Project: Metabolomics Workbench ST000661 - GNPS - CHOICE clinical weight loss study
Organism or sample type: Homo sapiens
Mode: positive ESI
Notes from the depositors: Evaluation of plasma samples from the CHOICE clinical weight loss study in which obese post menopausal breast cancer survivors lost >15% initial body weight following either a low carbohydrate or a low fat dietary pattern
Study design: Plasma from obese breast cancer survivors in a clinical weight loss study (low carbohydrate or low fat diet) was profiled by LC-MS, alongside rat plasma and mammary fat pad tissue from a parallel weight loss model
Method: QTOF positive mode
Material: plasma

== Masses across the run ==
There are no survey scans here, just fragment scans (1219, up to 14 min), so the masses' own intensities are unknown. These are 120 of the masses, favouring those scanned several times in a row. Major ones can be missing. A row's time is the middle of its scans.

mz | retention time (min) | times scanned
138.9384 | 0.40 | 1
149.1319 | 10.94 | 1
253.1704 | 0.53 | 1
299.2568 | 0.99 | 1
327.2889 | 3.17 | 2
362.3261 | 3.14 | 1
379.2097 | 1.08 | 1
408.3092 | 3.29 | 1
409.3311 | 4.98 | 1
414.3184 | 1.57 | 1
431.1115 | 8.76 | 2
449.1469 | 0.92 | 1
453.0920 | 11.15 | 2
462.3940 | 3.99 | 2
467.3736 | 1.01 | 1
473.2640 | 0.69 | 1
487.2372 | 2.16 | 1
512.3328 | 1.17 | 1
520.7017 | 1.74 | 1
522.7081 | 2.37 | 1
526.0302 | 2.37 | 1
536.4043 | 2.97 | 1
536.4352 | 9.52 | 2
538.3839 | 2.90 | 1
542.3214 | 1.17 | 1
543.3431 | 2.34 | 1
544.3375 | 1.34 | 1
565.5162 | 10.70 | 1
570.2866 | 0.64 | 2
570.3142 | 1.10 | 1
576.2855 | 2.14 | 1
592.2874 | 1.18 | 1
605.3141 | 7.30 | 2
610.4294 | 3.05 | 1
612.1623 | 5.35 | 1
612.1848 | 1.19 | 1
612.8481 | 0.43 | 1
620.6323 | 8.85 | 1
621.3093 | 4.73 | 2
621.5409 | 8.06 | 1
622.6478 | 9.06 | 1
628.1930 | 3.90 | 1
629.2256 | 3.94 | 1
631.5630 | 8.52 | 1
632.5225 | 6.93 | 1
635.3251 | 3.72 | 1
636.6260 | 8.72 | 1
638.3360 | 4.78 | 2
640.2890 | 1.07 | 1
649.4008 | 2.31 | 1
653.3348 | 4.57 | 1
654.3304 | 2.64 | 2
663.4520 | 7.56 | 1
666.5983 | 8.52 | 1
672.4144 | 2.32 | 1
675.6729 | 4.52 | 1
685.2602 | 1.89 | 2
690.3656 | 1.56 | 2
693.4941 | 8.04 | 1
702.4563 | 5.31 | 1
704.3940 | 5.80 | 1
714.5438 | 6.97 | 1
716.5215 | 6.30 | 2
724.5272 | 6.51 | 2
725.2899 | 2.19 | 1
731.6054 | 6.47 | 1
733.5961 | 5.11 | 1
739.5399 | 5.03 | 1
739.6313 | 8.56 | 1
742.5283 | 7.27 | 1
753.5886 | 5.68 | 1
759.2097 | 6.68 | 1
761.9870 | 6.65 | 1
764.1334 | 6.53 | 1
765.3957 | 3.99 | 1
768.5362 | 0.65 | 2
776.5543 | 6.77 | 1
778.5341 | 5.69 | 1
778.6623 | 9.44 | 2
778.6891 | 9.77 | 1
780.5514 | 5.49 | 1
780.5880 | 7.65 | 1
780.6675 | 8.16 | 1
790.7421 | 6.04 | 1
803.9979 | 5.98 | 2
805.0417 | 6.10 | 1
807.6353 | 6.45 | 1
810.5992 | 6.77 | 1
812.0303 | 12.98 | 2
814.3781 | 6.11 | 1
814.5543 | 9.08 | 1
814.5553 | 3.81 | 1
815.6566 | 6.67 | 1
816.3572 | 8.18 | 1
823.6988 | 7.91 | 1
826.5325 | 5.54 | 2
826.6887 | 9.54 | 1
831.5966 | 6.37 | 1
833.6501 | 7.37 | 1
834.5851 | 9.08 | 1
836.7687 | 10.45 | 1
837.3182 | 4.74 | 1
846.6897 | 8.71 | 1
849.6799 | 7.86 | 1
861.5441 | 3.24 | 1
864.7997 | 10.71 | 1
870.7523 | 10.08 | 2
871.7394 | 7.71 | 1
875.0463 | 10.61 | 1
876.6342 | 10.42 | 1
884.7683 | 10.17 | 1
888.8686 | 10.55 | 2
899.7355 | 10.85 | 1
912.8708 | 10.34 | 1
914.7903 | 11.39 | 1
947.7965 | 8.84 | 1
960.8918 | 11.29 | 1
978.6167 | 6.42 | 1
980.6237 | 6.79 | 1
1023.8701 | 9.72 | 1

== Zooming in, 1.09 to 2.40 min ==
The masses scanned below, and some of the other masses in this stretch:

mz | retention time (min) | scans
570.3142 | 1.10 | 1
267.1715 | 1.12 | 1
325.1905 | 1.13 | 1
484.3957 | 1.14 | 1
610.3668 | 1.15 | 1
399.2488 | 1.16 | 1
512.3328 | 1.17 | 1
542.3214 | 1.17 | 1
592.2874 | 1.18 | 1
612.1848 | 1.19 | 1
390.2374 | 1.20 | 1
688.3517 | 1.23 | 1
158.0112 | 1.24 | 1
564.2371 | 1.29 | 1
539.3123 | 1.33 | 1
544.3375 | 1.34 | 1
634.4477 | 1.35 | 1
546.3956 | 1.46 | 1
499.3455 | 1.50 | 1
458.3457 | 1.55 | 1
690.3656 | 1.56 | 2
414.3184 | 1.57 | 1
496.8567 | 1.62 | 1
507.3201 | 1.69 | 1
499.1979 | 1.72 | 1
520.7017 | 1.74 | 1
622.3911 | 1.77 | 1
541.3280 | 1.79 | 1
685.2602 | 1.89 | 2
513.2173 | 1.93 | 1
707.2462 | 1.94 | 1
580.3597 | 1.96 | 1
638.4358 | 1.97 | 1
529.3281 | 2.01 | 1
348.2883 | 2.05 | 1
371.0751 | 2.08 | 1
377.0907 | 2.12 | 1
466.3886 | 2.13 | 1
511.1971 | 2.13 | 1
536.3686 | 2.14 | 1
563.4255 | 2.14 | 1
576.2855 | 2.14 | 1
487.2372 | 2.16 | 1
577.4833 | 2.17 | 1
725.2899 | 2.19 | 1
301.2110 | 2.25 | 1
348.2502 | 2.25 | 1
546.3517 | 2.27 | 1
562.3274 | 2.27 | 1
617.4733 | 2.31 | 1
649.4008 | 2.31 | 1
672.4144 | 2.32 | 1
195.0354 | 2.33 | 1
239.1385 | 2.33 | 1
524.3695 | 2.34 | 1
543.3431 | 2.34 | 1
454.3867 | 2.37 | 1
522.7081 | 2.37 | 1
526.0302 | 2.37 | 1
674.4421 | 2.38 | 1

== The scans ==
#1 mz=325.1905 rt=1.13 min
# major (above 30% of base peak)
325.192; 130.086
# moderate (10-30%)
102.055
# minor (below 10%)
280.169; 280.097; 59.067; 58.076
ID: Ranked ion formulas (unconfirmed): C20H25N2O2+, score 0.86. Assuming C20H25N2O2+: assigned ions: 280.169 C19H22NO+, 130.086 C6H12NO2+, 102.055 C4H8NO2+. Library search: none.

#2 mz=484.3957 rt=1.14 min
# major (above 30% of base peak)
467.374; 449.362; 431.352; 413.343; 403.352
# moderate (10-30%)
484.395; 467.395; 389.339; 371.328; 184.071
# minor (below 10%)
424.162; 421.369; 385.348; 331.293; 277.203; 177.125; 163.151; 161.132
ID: Best ion formula, uncertain: C28H54NO5+. Confidence 0.69.
Peaks: 484.395 C28H54NO5+ (precursor) | 467.374 C28H51O5+ | 449.362 C28H49O4+ | 431.352 C28H47O3+ | 421.369 C27H49O3+ | 413.343 C28H45O2+ | 161.132 C12H17+

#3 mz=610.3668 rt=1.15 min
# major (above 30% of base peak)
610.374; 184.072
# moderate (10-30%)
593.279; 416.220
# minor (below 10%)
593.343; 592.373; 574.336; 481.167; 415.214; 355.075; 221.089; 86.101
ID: Best ion formula, uncertain: C29H57NO10P+. A better scan would help confirm this. Confidence 0.72.
Peaks: 610.374 C29H57NO10P+ (precursor) | 593.343 C29H54O10P+

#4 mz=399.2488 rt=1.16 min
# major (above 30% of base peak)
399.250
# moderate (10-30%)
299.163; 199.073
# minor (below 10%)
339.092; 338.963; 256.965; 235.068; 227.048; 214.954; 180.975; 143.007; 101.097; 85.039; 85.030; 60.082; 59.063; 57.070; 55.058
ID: Likely Tri(butoxyethyl)phosphate, CCCCOCCOP(=O)(OCCOCCCC)OCCOCCCC or a close isomer (C18H39O7P, [M+H]+). Confidence 0.82.
Peaks: 399.250 C18H40O7P+ (precursor) | 299.163 C12H28O6P+ | 199.073 C6H16O5P+ | 57.070 C4H9+
Possible structures for C18H39O7P [M+H]+ (probability): Tri(butoxyethyl)phosphate, CCCCOCCOP(=O)(OCCOCCCC)OCCOCCCC (0.46) | tris[1-(2-methylpropoxy)ethyl] phosphate, CC(C)COC(C)OP(=O)(OC(C)OCC(C)C)OC(C)OCC(C)C (0.05) | tris(1-propoxypropyl) phosphate, CCCOC(CC)OP(=O)(OC(CC)OCCC)OC(CC)OCCC (0.03) | not listed (0.46)

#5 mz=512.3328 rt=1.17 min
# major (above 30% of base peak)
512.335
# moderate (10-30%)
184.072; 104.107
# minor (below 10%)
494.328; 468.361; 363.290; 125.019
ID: Best ion formula, uncertain: C24H51NO8P+. A better scan would help confirm this.

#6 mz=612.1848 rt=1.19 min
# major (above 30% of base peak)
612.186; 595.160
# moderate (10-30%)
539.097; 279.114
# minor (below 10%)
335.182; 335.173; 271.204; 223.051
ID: Mass differences fit NH3 to 595.160. Ranked ion formulas (unconfirmed): C22H34N3O17+, score 0.59. Assuming C22H34N3O17+: assigned ions: 595.160 C22H31N2O17+, 539.097 C18H23N2O17+, 279.114 C17H15N2O2+, 223.051 C13H7N2O2+. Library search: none.

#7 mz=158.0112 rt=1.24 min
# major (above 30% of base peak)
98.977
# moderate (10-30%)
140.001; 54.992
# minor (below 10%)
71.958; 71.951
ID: Reads as inorganic or metal-containing ion. Confidence 0.80.

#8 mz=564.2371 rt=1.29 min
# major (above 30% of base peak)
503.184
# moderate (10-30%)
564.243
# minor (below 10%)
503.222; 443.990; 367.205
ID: Ranked ion formulas (unconfirmed): C35H34NO6+, score 0.42. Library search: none.

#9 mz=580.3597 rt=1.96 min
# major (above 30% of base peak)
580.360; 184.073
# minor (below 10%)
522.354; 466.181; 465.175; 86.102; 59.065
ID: Ranked ion formulas (unconfirmed): C28H55NO9P+, score 0.45. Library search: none.

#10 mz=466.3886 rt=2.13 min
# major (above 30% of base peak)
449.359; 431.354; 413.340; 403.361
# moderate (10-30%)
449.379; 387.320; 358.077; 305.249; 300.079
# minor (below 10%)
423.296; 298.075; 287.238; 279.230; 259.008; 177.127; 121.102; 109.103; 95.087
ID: Best ion formula, uncertain: C28H52NO4+. This ion alone may not settle the call.

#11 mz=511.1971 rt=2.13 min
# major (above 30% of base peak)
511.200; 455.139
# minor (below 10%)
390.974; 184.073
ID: Likely formula C23H38O7P2 ([M+Na]+, ion C23H38NaO7P2+). This ion alone may not settle the call. Confidence 0.76.
Peaks: 511.200 C23H38NaO7P2+ (precursor) | 455.139 C19H30NaO7P2+

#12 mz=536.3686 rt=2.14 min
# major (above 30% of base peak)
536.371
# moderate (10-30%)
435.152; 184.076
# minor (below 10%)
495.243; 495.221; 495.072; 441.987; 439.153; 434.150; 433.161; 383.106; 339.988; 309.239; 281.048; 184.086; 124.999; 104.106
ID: A weak lead: LPC 19:1, C27H54NO7P, [M+H]+.

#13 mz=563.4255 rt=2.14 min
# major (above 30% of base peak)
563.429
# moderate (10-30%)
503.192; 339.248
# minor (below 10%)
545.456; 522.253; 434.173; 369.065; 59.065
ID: Best ion formula, uncertain: C32H60NaO6+. This ion alone may not settle the call.

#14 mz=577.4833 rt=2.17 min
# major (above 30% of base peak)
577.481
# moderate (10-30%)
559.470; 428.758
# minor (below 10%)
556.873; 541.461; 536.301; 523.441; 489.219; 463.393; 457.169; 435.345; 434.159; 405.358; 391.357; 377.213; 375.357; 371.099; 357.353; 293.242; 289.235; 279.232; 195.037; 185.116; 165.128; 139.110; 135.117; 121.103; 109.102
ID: Best ion formula, uncertain: C36H65O5+. Confidence 0.54.
Peaks: 577.481 C36H65O5+ (precursor) | 559.470 C36H63O4+ | 541.461 C36H61O3+ | 463.393 C33H51O+ | 435.345 C27H47O4+ | 405.358 C23H49O5+ | 391.357 C26H47O2+ | 357.353 C26H45+ | 279.232 C18H31O2+ | 165.128 C11H17O+ | 135.117 C10H15+

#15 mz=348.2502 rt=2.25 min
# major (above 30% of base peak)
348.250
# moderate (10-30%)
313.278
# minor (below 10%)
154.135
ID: Best ion formula, uncertain: C19H35NNaO3+. This ion alone may not settle the call.

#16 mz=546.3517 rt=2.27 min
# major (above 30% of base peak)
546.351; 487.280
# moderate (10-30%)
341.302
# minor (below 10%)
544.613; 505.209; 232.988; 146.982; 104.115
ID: Likely the lipid LPC 18:0 (C26H54NO7P, [M+Na]+). Confidence 0.74.
Peaks: 546.351 C26H54NNaO7P+ (precursor) | 487.280 C23H45NaO7P+ | 146.982 C2H5NaO4P+

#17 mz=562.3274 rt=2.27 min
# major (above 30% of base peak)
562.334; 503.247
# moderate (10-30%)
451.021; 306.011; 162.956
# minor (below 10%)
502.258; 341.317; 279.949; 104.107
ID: Comes out with scan 16, and together they fit one molecule, C26H54NO7P, as [M+Na]+ there and [M+K]+ here. From this scan alone: Ranked ion formulas (unconfirmed): C26H54NNaO6PS+, score 0.13. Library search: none.

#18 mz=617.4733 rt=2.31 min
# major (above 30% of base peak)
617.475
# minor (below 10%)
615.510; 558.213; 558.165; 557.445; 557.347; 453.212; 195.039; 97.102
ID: Best ion formula, uncertain: C36H66NaO6+. This ion alone may not settle the call.

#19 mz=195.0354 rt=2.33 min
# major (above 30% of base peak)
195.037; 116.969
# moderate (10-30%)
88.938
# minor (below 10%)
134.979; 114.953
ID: Reads as inorganic or metal-containing ion. Confidence 0.80.

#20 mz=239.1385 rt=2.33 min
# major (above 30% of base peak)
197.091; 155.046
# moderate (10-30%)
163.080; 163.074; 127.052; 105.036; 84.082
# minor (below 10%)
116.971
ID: Mass differences fit C3H6 to 197.091. By mass alone: 84.082 C5H10N+. Ranked ion formulas (unconfirmed): C12H19N2O3+, score 0.39. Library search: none.

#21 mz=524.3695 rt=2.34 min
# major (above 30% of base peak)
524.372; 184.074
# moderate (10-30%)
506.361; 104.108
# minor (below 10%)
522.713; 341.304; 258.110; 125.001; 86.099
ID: Elutes with scan 16, and the two masses fit one molecule, C26H54NO7P, as [M+Na]+ there and [M+H]+ here. lysophosphatidylcholine; LPC 18:0; C26H54NO7P; [M+H]+. The spectrum gives chain length, not branching or attachment site.
Peaks: 524.372 C26H55NO7P+ (precursor) | 506.361 C26H53NO6P+ | 341.304 C21H41O3+ | 184.074 C5H15NO4P+ | 125.001 C2H6O4P+

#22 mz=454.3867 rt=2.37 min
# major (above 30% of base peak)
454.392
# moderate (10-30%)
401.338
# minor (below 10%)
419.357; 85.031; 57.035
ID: Best ion formula, uncertain: C27H52NO4+.

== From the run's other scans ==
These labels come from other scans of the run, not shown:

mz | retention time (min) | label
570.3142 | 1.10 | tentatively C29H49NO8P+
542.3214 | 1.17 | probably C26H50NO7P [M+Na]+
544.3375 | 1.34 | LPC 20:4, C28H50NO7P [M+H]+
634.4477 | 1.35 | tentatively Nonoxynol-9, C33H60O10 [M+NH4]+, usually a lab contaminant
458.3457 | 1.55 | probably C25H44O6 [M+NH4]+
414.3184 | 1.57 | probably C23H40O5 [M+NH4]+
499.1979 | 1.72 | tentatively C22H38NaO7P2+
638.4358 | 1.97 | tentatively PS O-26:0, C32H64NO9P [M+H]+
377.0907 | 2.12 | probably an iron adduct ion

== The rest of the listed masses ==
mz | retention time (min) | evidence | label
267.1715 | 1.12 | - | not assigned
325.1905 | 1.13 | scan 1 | not assigned
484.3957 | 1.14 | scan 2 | tentatively C28H54NO5+
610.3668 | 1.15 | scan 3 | tentatively C29H57NO10P+
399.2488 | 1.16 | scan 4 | likely Tri(butoxyethyl)phosphate or an isomer, C18H39O7P [M+H]+, usually a lab contaminant
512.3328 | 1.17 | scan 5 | tentatively C24H51NO8P+
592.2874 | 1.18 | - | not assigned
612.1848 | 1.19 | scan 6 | not assigned
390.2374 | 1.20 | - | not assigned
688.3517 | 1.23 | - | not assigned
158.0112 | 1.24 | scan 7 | probably an inorganic or metal-containing ion
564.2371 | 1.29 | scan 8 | not assigned
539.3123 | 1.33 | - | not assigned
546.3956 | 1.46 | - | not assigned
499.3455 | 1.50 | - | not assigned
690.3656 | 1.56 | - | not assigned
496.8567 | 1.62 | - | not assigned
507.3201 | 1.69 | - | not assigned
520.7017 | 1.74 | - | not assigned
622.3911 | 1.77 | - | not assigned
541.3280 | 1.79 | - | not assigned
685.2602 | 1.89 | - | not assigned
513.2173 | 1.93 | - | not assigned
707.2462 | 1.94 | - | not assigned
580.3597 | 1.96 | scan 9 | not assigned
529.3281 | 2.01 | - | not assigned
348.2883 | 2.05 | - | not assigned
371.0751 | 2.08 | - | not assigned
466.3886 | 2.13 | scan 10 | tentatively C28H52NO4+
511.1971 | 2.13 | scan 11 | probably C23H38O7P2 [M+Na]+
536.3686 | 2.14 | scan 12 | tentatively LPC 19:1, C27H54NO7P [M+H]+
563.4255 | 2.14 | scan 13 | tentatively C32H60NaO6+
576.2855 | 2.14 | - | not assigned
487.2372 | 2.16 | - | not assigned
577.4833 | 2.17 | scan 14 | tentatively C36H65O5+
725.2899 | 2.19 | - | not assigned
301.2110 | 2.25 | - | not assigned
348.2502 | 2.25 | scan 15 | tentatively C19H35NNaO3+
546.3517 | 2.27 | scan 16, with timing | probably [M+Na]+ of the molecule that gives 524.3695 (LPC 18:0)
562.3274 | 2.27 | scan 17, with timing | probably [M+K]+ of the molecule that gives 524.3695 (LPC 18:0)
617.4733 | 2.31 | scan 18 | tentatively C36H66NaO6+
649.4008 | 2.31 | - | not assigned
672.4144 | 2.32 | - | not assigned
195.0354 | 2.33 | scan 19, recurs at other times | probably an inorganic or metal-containing ion (perhaps background, or a peak's tail)
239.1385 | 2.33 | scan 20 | not assigned
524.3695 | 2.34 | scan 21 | LPC 18:0, C26H54NO7P [M+H]+
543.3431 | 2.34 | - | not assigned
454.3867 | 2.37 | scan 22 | tentatively C27H52NO4+
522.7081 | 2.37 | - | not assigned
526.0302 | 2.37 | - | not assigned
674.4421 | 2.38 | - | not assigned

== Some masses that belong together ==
- At 2.34 min, 3 masses probably come from one molecule, LPC 18:0 (C26H54NO7P): 524.3695 [M+H]+, 546.3517 [M+Na]+ and 562.3274 [M+K]+.